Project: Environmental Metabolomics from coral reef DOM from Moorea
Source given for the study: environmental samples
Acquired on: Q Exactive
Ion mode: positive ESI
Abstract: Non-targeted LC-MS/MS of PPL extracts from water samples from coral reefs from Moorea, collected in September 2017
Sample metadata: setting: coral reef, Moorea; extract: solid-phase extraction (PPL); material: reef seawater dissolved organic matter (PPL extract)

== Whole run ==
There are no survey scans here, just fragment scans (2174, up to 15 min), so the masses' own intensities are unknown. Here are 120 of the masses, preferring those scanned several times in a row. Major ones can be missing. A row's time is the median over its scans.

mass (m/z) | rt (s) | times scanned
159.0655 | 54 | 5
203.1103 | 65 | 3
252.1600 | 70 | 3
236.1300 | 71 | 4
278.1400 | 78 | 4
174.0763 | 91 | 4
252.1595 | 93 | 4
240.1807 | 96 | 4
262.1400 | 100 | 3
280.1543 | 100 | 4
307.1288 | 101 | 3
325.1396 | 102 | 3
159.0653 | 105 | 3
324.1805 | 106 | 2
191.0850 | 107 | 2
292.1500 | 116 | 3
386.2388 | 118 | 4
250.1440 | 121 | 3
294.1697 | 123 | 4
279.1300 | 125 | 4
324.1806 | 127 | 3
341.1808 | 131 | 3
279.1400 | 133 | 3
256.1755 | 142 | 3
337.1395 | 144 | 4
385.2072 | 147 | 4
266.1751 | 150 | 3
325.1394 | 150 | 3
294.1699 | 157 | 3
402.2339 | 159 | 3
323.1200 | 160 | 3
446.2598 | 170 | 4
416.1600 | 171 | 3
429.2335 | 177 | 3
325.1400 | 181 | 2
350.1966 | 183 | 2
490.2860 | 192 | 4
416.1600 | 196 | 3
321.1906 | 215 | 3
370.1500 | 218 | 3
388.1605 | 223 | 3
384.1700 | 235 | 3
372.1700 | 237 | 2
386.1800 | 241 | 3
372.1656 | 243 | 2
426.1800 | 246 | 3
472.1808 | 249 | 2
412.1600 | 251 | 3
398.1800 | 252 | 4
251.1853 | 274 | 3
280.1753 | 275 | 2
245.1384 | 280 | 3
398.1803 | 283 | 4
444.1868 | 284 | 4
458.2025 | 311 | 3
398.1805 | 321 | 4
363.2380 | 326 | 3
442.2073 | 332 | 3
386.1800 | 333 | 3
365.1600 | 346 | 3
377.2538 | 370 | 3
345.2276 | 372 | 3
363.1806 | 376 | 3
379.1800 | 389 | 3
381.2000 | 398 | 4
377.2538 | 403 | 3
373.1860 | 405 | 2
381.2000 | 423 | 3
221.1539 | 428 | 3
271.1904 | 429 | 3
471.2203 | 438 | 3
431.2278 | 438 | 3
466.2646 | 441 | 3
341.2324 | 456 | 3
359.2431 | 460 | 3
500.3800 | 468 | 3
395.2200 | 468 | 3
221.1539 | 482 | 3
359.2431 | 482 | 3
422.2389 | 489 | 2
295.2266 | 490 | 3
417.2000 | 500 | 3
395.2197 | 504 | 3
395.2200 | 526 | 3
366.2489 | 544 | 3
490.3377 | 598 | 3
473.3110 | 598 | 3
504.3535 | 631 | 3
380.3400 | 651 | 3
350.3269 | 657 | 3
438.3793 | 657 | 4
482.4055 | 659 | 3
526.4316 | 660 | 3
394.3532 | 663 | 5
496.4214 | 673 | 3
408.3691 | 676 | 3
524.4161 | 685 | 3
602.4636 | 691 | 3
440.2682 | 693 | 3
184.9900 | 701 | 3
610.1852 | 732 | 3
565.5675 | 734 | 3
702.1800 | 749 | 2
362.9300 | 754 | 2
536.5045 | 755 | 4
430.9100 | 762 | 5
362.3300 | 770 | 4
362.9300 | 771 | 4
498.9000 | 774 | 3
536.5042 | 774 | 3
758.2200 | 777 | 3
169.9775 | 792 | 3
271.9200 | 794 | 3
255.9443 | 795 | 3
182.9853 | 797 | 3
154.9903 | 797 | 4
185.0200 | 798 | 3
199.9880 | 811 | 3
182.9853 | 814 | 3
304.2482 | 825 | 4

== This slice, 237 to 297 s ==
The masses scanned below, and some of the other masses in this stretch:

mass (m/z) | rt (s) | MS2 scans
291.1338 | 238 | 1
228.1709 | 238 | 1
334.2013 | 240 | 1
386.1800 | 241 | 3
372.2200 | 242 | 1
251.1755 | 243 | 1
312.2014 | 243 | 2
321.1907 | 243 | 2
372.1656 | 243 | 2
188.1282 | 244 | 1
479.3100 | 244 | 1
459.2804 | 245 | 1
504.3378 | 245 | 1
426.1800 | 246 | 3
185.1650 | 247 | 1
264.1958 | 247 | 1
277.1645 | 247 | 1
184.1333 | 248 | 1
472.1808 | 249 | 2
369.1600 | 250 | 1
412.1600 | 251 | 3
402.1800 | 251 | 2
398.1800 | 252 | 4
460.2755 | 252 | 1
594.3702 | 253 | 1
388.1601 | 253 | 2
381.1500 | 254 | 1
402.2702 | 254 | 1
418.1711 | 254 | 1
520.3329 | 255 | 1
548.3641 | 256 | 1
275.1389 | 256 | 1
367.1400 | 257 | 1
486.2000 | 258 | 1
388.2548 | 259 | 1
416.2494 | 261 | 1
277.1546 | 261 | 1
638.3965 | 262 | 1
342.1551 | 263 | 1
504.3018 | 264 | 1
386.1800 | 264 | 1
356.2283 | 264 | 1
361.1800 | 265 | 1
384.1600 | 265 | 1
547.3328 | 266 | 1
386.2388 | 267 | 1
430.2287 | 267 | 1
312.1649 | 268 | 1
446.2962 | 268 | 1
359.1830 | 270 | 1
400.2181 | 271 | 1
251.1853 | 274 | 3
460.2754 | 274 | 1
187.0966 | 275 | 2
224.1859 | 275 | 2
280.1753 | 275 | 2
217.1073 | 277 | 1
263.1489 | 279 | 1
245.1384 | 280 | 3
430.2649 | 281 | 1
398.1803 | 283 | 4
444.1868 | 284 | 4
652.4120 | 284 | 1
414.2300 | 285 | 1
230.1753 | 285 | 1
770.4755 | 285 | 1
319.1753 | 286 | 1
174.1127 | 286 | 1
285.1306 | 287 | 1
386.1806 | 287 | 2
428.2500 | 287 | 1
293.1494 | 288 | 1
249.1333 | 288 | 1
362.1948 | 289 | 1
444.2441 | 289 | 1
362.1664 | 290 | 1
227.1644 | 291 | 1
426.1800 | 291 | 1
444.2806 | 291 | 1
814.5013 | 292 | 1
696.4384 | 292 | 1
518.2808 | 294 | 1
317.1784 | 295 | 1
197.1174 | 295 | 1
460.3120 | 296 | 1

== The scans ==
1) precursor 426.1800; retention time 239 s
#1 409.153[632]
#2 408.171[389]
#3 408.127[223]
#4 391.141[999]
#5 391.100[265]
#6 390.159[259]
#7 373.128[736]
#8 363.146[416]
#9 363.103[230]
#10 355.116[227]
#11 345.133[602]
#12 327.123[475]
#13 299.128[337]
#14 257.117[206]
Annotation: Losses from the precursor: NH3 to 409.153, 2 H2O to 390.159.

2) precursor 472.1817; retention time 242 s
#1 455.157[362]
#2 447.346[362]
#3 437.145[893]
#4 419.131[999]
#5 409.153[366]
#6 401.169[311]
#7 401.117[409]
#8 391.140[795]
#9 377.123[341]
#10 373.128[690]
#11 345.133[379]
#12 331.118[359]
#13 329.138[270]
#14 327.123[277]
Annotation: The ion is C21H30NO11+.
Assigned peaks:
- 327.123 C19H19O5+
- 329.138 C19H21O5+
- 331.118 C18H19O6+
- 345.133 C19H21O6+
- 373.128 C20H21O7+
- 377.123 C19H21O8+
- 391.140 C20H23O8+
- 401.169 C18H27NO9+•
- 437.145 C21H25O10+ loss of H2O + NH3
- 455.157 C21H27O11+ loss of NH3

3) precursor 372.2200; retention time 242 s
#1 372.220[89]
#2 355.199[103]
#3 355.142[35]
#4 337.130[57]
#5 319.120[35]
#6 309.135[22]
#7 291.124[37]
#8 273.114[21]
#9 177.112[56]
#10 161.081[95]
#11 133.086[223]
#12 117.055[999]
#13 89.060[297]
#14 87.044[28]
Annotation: Small ions: 161.081 C7H13O4+, 133.086 C6H13O3+, 117.055 C5H9O3+, 89.060 C4H9O2+. Possible markers: 133.086 (polyethylene glycol unit), 89.060 (polyethylene glycol unit). Ranked ion formulas (unconfirmed): C19H34NO4S+ 0.44.

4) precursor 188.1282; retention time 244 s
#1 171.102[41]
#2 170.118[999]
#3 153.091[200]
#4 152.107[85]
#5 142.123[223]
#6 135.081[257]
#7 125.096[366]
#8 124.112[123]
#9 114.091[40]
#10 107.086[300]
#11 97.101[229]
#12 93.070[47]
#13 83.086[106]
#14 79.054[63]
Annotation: Tentatively 9-amino-9-oxononanoic acid, NC(=O)CCCCCCCC(=O)O (C9H17NO3, [M+H]+). Likely class: Fatty Acyls.
Chance of each structure for C9H17NO3 [M+H]+:
- 0.53 9-amino-9-oxononanoic acid, NC(=O)CCCCCCCC(=O)O
- 0.07 8-amino-7-oxononanoic acid, CC(N)C(=O)CCCCCC(=O)O
- 0.05 8-amino-2-methyl-8-oxooctanoic acid, CC(CCCCCC(N)=O)C(=O)O
- 0.35 none of these
Assigned peaks:
- 79.054 C6H7+
- 83.086 C6H11+
- 93.070 C7H9+
- 97.101 C7H13+ loss of C2H5NO3
- 107.086 C8H11+
- 124.112 C8H14N+ loss of CH2O2 + H2O
- 125.096 C8H13O+ loss of CH5NO2
- 135.081 C9H11O+ loss of 2 H2O + NH3
- 142.123 C8H16NO+ loss of CH2O2
- 152.107 C9H14NO+ loss of 2 H2O
- 153.091 C9H13O2+ loss of H2O + NH3
- 170.118 C9H16NO2+ loss of H2O
- 171.102 C9H15O3+ loss of NH3

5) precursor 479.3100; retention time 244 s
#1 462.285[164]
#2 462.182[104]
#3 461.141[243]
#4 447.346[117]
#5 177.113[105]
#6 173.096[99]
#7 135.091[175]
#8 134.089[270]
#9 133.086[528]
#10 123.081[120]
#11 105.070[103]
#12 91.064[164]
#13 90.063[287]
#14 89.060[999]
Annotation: Small ions: 133.086 C6H13O3+, 123.081 C8H11O+, 105.070 C8H9+, 89.060 C4H9O2+. Possible markers: 133.086 (polyethylene glycol unit), 89.060 (polyethylene glycol unit).

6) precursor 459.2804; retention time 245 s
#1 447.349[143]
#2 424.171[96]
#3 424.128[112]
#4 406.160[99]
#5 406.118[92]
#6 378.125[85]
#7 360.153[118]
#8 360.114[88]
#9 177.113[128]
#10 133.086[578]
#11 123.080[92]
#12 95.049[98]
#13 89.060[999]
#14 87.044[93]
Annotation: [M+H]+ of C20H42O11, probably decaethylene glycol, OCCOCCOCCOCCOCCOCCOCCOCCOCCOCCO. A better scan would help confirm this.
Chance of each structure for C20H42O11 [M+H]+:
- 0.77 decaethylene glycol, OCCOCCOCCOCCOCCOCCOCCOCCOCCOCCO
- 0.23 none of these
Assigned peaks:
- 87.044 C4H7O2+
- 89.060 C4H9O2+ (*CCOCCO)
- 95.049 C6H7O+
- 123.080 C8H11O+
- 133.086 C6H13O3+ (*CCOCCOCCO)
- 177.113 C8H17O4+ (*CCOCCOCCOCCO)

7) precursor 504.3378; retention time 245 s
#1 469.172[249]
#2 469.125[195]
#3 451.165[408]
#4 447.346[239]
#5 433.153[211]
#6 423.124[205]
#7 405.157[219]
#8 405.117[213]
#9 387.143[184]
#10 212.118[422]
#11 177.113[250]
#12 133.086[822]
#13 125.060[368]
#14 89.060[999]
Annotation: Ion C22H50NO11+, likely [M+NH4]+ of C22H46O11; structure open. A better scan would help confirm this.
Assigned peaks:
- 89.060 C4H9O2+
- 125.060 C7H9O2+
- 133.086 C6H13O3+
- 177.113 C8H17O4+

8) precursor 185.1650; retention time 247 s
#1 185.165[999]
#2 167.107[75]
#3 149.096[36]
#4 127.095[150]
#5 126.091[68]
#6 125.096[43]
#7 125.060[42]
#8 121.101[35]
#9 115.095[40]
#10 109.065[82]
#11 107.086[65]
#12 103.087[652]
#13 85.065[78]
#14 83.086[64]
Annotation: The ion is C10H21N2O+.
Assigned peaks:
- 83.086 C6H11+
- 85.065 C5H9O+
- 103.087 C4H11N2O+ loss of C6H10
- 107.086 C8H11+
- 121.101 C9H13+
- 125.096 C8H13O+ loss of C2H8N2
- 126.091 C7H12NO+ loss of C3H9N
- 185.165 C10H21N2O+ (precursor)

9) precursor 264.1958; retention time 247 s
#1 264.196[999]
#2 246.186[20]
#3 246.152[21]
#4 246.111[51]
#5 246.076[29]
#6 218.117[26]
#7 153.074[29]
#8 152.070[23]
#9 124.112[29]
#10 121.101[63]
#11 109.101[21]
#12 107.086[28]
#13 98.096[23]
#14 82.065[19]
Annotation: Best ion formula, uncertain: C16H26NO2+.
Assigned peaks:
- 82.065 C5H8N+
- 98.096 C6H12N+
- 107.086 C8H11+
- 109.101 C8H13+
- 121.101 C9H13+
- 124.112 C8H14N+
- 152.070 C8H10NO2+
- 246.186 C16H24NO+ loss of H2O
- 264.196 C16H26NO2+ (precursor)

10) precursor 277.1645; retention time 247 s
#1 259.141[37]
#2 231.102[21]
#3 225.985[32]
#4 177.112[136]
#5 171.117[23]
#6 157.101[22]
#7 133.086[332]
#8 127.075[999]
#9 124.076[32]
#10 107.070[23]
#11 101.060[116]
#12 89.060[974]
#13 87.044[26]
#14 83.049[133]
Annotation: Ion C13H25O6+, likely [M+H]+ of C13H24O6; structure open.
Assigned peaks:
- 83.049 C5H7O+
- 89.060 C4H9O2+
- 101.060 C5H9O2+
- 127.075 C7H11O2+
- 133.086 C6H13O3+
- 177.112 C8H17O4+

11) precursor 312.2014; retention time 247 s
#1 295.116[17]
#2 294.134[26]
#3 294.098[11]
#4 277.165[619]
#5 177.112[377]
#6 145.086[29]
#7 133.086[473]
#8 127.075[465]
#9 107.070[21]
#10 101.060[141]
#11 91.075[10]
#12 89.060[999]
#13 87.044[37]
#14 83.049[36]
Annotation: Ion C13H30NO7+, likely [M+NH4]+ of C13H26O7; structure open.
Assigned peaks:
- 89.060 C4H9O2+
- 101.060 C5H9O2+
- 127.075 C7H11O2+
- 133.086 C6H13O3+
- 177.112 C8H17O4+
- 277.165 C13H25O6+ loss of H2O + NH3

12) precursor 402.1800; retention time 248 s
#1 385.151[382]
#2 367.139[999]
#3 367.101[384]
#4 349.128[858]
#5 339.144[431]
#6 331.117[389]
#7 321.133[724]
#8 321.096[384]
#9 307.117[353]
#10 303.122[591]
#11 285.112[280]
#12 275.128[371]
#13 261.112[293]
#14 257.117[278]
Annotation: Likely calcium adduct ion: CaC17H32NO7+.

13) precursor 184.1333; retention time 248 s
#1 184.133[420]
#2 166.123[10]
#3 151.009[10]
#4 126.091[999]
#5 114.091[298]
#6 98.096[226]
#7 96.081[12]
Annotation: The ion is C10H18NO2+.
Assigned peaks:
- 98.096 C6H12N+ loss of C4H6O2
- 114.091 C6H12NO+ loss of C4H6O
- 126.091 C7H12NO+ loss of C3H6O
- 184.133 C10H18NO2+ (precursor)

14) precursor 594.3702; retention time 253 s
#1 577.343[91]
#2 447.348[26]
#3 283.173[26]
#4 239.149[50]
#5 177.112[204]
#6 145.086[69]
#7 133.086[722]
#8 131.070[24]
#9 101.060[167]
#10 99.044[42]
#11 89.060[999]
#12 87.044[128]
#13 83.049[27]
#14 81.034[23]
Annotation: Ion C25H56NO14+, likely [M+NH4]+ of C25H52O14; structure open.
Chance of each structure for C25H52O14 [M+NH4]+:
- 0.07 OCCOCCOCCOCCOCCOCCOCC(O)COCCOCCOCCOCCOCCO (in silico)
- 0.05 OCCOCCOCCOCCOCCOCCOCCOCCOCCOCCOCCOCC(O)CO (in silico)
- 0.04 COC(O)COCCOCCOCCOCCOCCOCCOCCOCCOCCOCCOCCO
- 0.03 OCCOCCOCCOCCOCCOCCOCCOCC(O)COCCOCCOCCOCCO (in silico)
- 0.81 none of these
Assigned peaks:
- 87.044 C4H7O2+
- 89.060 C4H9O2+
- 99.044 C5H7O2+
- 101.060 C5H9O2+
- 133.086 C6H13O3+
- 145.086 C7H13O3+
- 177.112 C8H17O4+
- 239.149 C10H23O6+
- 577.343 C25H53O14+ loss of NH3

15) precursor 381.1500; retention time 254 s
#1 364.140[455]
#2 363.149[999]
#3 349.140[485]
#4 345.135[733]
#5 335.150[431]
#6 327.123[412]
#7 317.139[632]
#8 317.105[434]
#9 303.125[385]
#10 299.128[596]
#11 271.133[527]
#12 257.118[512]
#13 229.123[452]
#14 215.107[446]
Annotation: Unassigned.

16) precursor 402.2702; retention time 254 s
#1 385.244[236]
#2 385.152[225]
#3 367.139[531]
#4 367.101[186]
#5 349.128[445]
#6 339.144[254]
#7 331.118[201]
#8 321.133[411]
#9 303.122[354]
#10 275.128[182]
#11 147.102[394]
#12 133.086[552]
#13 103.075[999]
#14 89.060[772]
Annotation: [M+NH4]+ of C17H36O9; a weak lead is COCCOCCOCCOCCOCCOCCOCCOCCO or something close to it. Much of the strong signal is not assigned to this ion.

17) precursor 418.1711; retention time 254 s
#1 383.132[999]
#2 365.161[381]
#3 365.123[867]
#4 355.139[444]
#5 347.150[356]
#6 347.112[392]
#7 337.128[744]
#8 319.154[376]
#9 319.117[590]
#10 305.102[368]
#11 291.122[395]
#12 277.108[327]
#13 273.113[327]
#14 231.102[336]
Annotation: Ion C18H28NO10+, likely [M+NH4]+ of C18H24O10; structure open.
Assigned peaks:
- 273.113 C16H17O4+
- 277.108 C15H17O5+
- 291.122 C16H19O5+
- 305.102 C16H17O6+
- 319.117 C17H19O6+
- 337.128 C17H21O7+
- 347.112 C18H19O7+
- 355.139 C17H23O8+ loss of CH5NO2
- 365.123 C18H21O8+ loss of 2 H2O + NH3

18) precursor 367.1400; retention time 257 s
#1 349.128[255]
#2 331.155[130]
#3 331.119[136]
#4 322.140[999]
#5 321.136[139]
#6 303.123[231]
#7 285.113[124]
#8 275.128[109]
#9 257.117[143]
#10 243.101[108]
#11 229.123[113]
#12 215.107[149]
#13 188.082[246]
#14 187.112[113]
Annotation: Ion C18H23O8+, likely [M+H]+ of C18H22O8; structure open.
Assigned peaks:
- 187.112 C13H15O+
- 215.107 C14H15O2+
- 229.123 C15H17O2+
- 243.101 C15H15O3+
- 257.117 C16H17O3+
- 275.128 C16H19O4+ loss of C2H4O4
- 285.113 C17H17O4+
- 303.123 C17H19O5+ loss of CH2O2 + H2O
- 331.119 C18H19O6+ loss of 2 H2O
- 349.128 C18H21O7+ loss of H2O

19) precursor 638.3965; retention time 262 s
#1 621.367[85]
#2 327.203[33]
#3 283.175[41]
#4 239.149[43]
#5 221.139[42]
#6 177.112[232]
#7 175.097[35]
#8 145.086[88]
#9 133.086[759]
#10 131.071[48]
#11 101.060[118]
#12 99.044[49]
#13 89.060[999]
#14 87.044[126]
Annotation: Ion C27H60NO15+, likely [M+NH4]+ of C27H56O15; structure open.
Chance of each structure for C27H56O15 [M+NH4]+:
- 0.11 OCCOCCOCCOCCOCCOCCOCCOCCOCCOCCOCCOCOCCOCCO
- 0.10 OCCOCCOCCOCCOCCOCCOCC(O)COCCOCCOCCOCCOCCOCCO (in silico)
- 0.79 none of these
Assigned peaks:
- 87.044 C4H7O2+
- 89.060 C4H9O2+
- 99.044 C5H7O2+
- 101.060 C5H9O2+
- 131.071 C6H11O3+
- 133.086 C6H13O3+
- 145.086 C7H13O3+
- 177.112 C8H17O4+
- 221.139 C10H21O5+
- 239.149 C10H23O6+
- 283.175 C12H27O7+

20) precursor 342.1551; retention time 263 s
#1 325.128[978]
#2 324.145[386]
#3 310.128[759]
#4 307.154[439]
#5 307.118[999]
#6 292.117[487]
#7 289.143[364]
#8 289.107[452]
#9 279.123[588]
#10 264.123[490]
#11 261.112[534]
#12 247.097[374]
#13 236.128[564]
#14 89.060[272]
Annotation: The ion is C16H24NO7+.
Assigned peaks:
- 89.060 C4H9O2+
- 236.128 C13H18NO3+
- 247.097 C14H15O4+
- 261.112 C15H17O4+
- 264.123 C14H18NO4+ loss of C2H6O3
- 279.123 C15H19O5+ loss of CH5NO2
- 289.107 C16H17O5+ loss of 2 H2O + NH3
- 292.117 C15H18NO5+
- 307.118 C16H19O6+ loss of H2O + NH3
- 310.128 C15H20NO6+ loss of CH4O
- 324.145 C16H22NO6+ loss of H2O
- 325.128 C16H21O7+ loss of NH3

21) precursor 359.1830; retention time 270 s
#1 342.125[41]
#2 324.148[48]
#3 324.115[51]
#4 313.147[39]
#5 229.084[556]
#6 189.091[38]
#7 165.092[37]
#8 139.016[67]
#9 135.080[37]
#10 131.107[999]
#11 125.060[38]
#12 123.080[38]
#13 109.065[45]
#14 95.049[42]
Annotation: Best ion formula, uncertain: C19H28NaO5+. A better scan would help confirm this.
Assigned peaks:
- 95.049 C6H7O+
- 109.065 C7H9O+
- 131.107 C7H15O2+
- 229.084 C12H14NaO3+

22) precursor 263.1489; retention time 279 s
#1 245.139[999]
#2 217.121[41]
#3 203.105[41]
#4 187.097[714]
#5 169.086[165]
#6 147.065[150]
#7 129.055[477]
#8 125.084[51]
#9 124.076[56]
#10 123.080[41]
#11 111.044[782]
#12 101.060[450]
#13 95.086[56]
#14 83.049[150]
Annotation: Ion C12H23O6+, likely [M+H]+ of C12H22O6; structure open.
Assigned peaks:
- 83.049 C5H7O+
- 95.086 C7H11+
- 101.060 C5H9O2+
- 111.044 C6H7O2+
- 123.080 C8H11O+
- 129.055 C6H9O3+
- 147.065 C6H11O4+
- 169.086 C9H13O3+
- 187.097 C9H15O4+ loss of C3H8O2
- 245.139 C12H21O5+ loss of H2O

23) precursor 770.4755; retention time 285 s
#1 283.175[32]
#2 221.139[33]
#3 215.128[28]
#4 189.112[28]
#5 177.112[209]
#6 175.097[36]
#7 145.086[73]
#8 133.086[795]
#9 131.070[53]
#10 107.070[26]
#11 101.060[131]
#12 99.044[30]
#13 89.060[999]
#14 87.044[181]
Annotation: Ion C33H72NO18+, likely [M+NH4]+ of C33H68O18; structure open.
Chance of each structure for C33H68O18 [M+NH4]+:
- 0.13 OCCOCCOCCOCCOCCOCC(COCCOCCOCCOCCOCCO)OCCOCCOCCOCCOCCO
- 0.87 none of these
Assigned peaks:
- 87.044 C4H7O2+
- 89.060 C4H9O2+
- 101.060 C5H9O2+
- 131.070 C6H11O3+
- 133.086 C6H13O3+
- 145.086 C7H13O3+
- 177.112 C8H17O4+

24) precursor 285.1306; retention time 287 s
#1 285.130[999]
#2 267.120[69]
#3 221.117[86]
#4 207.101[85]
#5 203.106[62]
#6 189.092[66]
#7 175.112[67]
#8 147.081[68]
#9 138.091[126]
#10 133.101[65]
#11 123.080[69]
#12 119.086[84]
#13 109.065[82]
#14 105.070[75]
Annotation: Ion C12H22NaO6+, likely [M+Na]+ of C12H22O6; structure open. Another ion of the same compound would help confirm this.
Assigned peaks:
- 105.070 C8H9+
- 109.065 C7H9O+
- 119.086 C9H11+
- 123.080 C8H11O+
- 133.101 C10H13+
- 147.081 C10H11O+
- 189.092 C12H13O2+
- 207.101 C12H15O3+
- 267.120 C12H20NaO5+ loss of H2O
- 285.130 C12H22NaO6+ (precursor)

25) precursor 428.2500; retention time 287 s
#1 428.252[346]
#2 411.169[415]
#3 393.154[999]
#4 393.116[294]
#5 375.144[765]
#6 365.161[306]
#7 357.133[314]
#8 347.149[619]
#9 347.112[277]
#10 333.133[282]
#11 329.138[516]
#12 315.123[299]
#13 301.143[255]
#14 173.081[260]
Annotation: Ion C18H38NO10+, likely [M+NH4]+ of C18H34O10; structure open. Much of the strong signal is not assigned to this ion.

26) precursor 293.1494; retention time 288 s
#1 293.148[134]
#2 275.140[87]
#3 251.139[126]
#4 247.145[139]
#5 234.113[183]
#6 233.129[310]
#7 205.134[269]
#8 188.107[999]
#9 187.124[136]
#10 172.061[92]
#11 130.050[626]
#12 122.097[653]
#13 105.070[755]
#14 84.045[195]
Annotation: [M+H]+ of C15H20N2O4, probably 2-acetamido-5-oxo-5-(2-phenylethylamino)pentanoic acid, CC(=O)NC(CCC(=O)NCCc1ccccc1)C(=O)O.
Chance of each structure for C15H20N2O4 [M+H]+:
- 0.70 2-acetamido-5-oxo-5-(2-phenylethylamino)pentanoic acid, CC(=O)NC(CCC(=O)NCCc1ccccc1)C(=O)O
- 0.30 none of these
Assigned peaks:
- 84.045 C4H6NO+
- 105.070 C8H9+ (*CCc1ccccc1)
- 122.097 C8H12N+ (*NCCc1ccccc1)
- 130.050 C5H8NO3+ (*CC(NC(C)=O)C(=O)O)
- 172.061 C7H10NO4+ (*C(=O)CCC(NC(C)=O)C(=O)O)
- 187.124 C12H15N2+
- 188.107 C12H14NO+
- 205.134 C12H17N2O+ loss of C3H4O3
- 233.129 C13H17N2O2+ loss of C2H4O2
- 234.113 C13H16NO3+ (*C(CCC(=O)NCCc1ccccc1)C(=O)O)
- 247.145 C14H19N2O2+ loss of CH2O2
- 251.139 C13H19N2O3+ loss of C2H2O
- 275.140 C15H19N2O3+ loss of H2O
- 293.148 C15H21N2O4+ (precursor)

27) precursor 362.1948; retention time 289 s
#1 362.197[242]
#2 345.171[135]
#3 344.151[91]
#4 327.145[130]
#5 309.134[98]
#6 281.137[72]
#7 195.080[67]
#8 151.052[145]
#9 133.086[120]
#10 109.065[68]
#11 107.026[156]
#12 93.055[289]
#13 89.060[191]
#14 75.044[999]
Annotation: Best ion formula, uncertain: C20H28NO5+.
Assigned peaks:
- 75.044 C3H7O2+
- 93.055 C3H9O3+
- 109.065 C7H9O+
- 195.080 C14H11O+
- 362.197 C20H28NO5+ (precursor)

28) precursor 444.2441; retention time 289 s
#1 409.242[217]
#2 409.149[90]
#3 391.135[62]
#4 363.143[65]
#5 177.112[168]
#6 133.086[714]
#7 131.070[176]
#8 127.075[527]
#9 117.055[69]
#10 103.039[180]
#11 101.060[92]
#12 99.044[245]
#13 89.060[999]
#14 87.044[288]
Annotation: Best ion formula, uncertain: C18H38NO11+.
Assigned peaks:
- 87.044 C4H7O2+
- 89.060 C4H9O2+
- 99.044 C5H7O2+
- 101.060 C5H9O2+
- 103.039 C4H7O3+
- 117.055 C5H9O3+
- 127.075 C7H11O2+
- 131.070 C6H11O3+
- 133.086 C6H13O3+
- 177.112 C8H17O4+

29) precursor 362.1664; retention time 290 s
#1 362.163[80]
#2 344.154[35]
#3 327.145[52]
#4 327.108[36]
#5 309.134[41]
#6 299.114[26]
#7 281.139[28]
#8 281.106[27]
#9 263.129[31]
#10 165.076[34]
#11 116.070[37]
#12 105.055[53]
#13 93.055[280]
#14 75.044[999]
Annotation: Ion C12H28NO11+, likely [M+NH4]+ of C12H24O11; structure open.
Assigned peaks:
- 75.044 C3H7O2+
- 93.055 C3H9O3+
- 105.055 C4H9O3+
- 362.163 C12H28NO11+ (precursor)

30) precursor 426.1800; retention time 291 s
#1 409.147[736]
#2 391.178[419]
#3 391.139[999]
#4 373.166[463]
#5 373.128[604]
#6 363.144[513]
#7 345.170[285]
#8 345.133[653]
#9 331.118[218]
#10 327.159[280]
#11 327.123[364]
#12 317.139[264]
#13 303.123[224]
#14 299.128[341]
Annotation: Unknown.

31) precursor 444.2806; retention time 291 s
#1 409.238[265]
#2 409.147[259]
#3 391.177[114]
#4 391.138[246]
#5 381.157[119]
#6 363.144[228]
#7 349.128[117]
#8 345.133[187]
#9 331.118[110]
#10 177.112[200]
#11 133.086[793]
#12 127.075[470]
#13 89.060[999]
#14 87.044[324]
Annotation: Ion C19H42NO10+, likely [M+NH4]+ of C19H38O10; structure open. A better scan would help confirm this.
Assigned peaks:
- 87.044 C4H7O2+
- 89.060 C4H9O2+
- 127.075 C7H11O2+
- 133.086 C6H13O3+
- 177.112 C8H17O4+

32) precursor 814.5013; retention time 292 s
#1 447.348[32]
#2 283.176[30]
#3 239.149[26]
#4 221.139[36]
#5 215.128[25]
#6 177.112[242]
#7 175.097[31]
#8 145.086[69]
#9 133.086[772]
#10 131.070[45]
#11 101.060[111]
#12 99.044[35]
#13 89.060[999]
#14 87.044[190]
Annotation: Ion C35H76NO19+, likely [M+NH4]+ of C35H72O19; structure open.
Chance of each structure for C35H72O19 [M+NH4]+:
- 0.08 OCCOCCOCCOCCOCCOCCOCCOCCOCCOCCOCCOCCOCCOCCOCCOCCOCC(O)CO (in silico)
- 0.05 OCCOCCOCCOCCOCC(COCCOCCOCCO)(COCCOCCOCCOCCO)COCCOCCOCCOCCO
- 0.87 none of these
Assigned peaks:
- 87.044 C4H7O2+
- 89.060 C4H9O2+
- 101.060 C5H9O2+
- 131.070 C6H11O3+
- 133.086 C6H13O3+
- 145.086 C7H13O3+
- 177.112 C8H17O4+

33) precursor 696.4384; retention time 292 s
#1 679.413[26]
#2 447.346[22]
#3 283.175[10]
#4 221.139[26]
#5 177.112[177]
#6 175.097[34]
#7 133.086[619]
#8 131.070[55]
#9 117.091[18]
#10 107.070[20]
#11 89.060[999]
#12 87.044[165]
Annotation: [M+NH4]+ of C30H62O16, probably HO-PEG15-OH, OCCOCCOCCOCCOCCOCCOCCOCCOCCOCCOCCOCCOCCOCCOCCO.
Chance of each structure for C30H62O16 [M+NH4]+:
- 0.89 HO-PEG15-OH, OCCOCCOCCOCCOCCOCCOCCOCCOCCOCCOCCOCCOCCOCCOCCO
- 0.11 none of these
Assigned peaks:
- 87.044 C4H7O2+
- 89.060 C4H9O2+ (*CCOCCO)
- 131.070 C6H11O3+
- 133.086 C6H13O3+ (*CCOCCOCCO)
- 177.112 C8H17O4+ (*CCOCCOCCOCCO)

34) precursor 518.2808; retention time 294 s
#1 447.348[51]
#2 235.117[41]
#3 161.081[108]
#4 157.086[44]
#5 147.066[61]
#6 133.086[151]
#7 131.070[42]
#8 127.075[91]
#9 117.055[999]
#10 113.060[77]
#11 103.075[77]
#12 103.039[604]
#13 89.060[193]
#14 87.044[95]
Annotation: Tentatively COC(=O)COCCOCCOCCOCCOCCOCCOCCOCCOCC(=O)O (C21H40O13, [M+NH4]+). Likely class: Carboxylic acids and derivatives.
Chance of each structure for C21H40O13 [M+NH4]+:
- 0.64 COC(=O)COCCOCCOCCOCCOCCOCCOCCOCCOCC(=O)O
- 0.36 none of these
Assigned peaks:
- 87.044 C4H7O2+
- 89.060 C4H9O2+
- 103.039 C4H7O3+
- 103.075 C5H11O2+
- 113.060 C6H9O2+
- 117.055 C5H9O3+
- 127.075 C7H11O2+
- 131.070 C6H11O3+
- 133.086 C6H13O3+
- 147.066 C6H11O4+
- 157.086 C8H13O3+
- 161.081 C7H13O4+
- 235.117 C10H19O6+

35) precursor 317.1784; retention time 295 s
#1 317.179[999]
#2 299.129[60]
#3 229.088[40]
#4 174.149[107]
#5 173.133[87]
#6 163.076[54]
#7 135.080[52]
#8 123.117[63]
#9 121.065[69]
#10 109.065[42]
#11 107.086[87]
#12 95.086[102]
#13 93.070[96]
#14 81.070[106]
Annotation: Small ions: 173.133 C13H17+, 123.117 C9H15+, 109.065 C7H9O+, 107.086 C8H11+, 95.086 C7H11+, 93.070 C7H9+, 81.070 C6H9+.

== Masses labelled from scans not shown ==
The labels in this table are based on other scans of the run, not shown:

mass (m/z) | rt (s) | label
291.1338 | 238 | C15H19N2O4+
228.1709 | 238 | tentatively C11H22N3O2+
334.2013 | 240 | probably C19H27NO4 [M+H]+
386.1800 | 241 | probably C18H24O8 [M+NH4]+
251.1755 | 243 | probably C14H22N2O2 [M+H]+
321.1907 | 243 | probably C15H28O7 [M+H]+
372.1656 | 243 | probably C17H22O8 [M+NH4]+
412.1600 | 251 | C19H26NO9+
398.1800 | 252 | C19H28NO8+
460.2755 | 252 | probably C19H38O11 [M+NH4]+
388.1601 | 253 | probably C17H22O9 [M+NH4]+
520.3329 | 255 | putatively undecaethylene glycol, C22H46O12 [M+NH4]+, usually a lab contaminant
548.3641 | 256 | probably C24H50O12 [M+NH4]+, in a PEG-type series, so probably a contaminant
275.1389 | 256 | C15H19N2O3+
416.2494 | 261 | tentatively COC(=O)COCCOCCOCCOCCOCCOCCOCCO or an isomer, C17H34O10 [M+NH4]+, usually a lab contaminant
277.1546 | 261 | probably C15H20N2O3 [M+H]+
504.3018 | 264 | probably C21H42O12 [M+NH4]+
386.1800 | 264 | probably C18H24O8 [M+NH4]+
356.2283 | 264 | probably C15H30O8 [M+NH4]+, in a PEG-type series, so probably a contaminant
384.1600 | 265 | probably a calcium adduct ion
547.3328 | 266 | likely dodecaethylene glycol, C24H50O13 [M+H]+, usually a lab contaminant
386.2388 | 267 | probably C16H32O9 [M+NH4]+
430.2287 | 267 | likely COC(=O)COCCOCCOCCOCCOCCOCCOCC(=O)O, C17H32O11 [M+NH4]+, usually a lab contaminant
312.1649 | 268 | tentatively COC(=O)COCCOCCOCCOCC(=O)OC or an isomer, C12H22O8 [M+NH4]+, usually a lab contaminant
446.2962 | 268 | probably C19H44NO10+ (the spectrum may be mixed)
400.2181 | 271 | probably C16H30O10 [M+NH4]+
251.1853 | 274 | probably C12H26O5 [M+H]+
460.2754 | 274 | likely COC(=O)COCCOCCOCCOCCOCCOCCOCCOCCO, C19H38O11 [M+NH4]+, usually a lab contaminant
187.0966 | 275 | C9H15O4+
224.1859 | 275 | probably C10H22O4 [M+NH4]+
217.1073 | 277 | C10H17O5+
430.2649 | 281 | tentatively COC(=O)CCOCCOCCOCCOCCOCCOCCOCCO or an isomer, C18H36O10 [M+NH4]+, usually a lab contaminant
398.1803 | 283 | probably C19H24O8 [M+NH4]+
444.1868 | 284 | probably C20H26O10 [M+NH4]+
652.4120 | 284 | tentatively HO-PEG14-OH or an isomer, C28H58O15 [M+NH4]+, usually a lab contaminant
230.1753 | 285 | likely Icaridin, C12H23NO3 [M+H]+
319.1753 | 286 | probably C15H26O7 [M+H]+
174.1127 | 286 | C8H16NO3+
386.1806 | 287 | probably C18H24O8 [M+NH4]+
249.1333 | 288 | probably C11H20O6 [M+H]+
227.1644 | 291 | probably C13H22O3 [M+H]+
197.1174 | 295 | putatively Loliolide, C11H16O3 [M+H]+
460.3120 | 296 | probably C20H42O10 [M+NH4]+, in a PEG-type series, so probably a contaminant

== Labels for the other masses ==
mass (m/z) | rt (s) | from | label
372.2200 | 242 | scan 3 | unassigned
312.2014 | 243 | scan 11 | probably C13H26O7 [M+NH4]+, in a PEG-type series, so probably a contaminant
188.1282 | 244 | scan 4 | tentatively 9-amino-9-oxononanoic acid, C9H17NO3 [M+H]+
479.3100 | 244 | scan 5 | unassigned
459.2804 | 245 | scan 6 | likely decaethylene glycol, C20H42O11 [M+H]+, usually a lab contaminant
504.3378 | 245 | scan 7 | probably C22H46O11 [M+NH4]+, in a PEG-type series, so probably a contaminant
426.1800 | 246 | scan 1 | unassigned
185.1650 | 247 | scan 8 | C10H21N2O+
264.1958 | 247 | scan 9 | tentatively C16H26NO2+
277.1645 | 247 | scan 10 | probably C13H24O6 [M+H]+
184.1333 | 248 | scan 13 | C10H18NO2+
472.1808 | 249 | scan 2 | C21H30NO11+
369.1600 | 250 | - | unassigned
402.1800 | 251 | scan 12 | probably a calcium adduct ion
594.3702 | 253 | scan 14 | probably C25H52O14 [M+NH4]+, in a PEG-type series, so probably a contaminant
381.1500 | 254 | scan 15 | unassigned
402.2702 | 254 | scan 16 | tentatively COCCOCCOCCOCCOCCOCCOCCOCCO or an isomer, C17H36O9 [M+NH4]+ (the spectrum may be mixed), usually a lab contaminant
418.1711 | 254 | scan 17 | probably C18H24O10 [M+NH4]+
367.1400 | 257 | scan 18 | probably C18H22O8 [M+H]+
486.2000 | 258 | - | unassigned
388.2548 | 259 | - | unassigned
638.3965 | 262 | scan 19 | probably C27H56O15 [M+NH4]+, in a PEG-type series, so probably a contaminant
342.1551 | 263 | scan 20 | C16H24NO7+
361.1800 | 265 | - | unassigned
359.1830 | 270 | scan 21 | tentatively C19H28NaO5+
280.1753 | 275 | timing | probably [M+NH4]+ of the molecule that gives 263.1489 (C12H22O6)
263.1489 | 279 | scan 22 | probably C12H22O6 [M+H]+
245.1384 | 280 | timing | probably [M+H-H2O]+ of the molecule that gives 263.1489 (C12H22O6)
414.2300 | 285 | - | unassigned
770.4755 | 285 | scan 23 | probably C33H68O18 [M+NH4]+, in a PEG-type series, so probably a contaminant
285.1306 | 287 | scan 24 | probably C12H22O6 [M+Na]+
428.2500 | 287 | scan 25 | probably C18H34O10 [M+NH4]+ (the spectrum may be mixed)
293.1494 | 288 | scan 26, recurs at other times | likely 2-acetamido-5-oxo-5-(2-phenylethylamino)pentanoic acid, C15H20N2O4 [M+H]+ (perhaps background, or a peak's tail)
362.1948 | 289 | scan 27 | tentatively C20H28NO5+
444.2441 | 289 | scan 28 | tentatively C18H38NO11+
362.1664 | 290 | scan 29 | probably C12H24O11 [M+NH4]+
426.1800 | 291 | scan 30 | unassigned
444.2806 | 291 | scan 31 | probably C19H38O10 [M+NH4]+, in a PEG-type series, so probably a contaminant
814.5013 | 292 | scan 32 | probably C35H72O19 [M+NH4]+, in a PEG-type series, so probably a contaminant
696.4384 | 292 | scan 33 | likely HO-PEG15-OH, C30H62O16 [M+NH4]+, usually a lab contaminant
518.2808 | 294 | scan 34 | tentatively COC(=O)COCCOCCOCCOCCOCCOCCOCCOCCOCC(=O)O, C21H40O13 [M+NH4]+, usually a lab contaminant
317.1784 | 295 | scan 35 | unassigned

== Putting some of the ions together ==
- At 279 s, 3 masses probably come from one molecule, C12H22O6: 263.1489 [M+H]+, 280.1753 [M+NH4]+ and 245.1384 [M+H-H2O]+.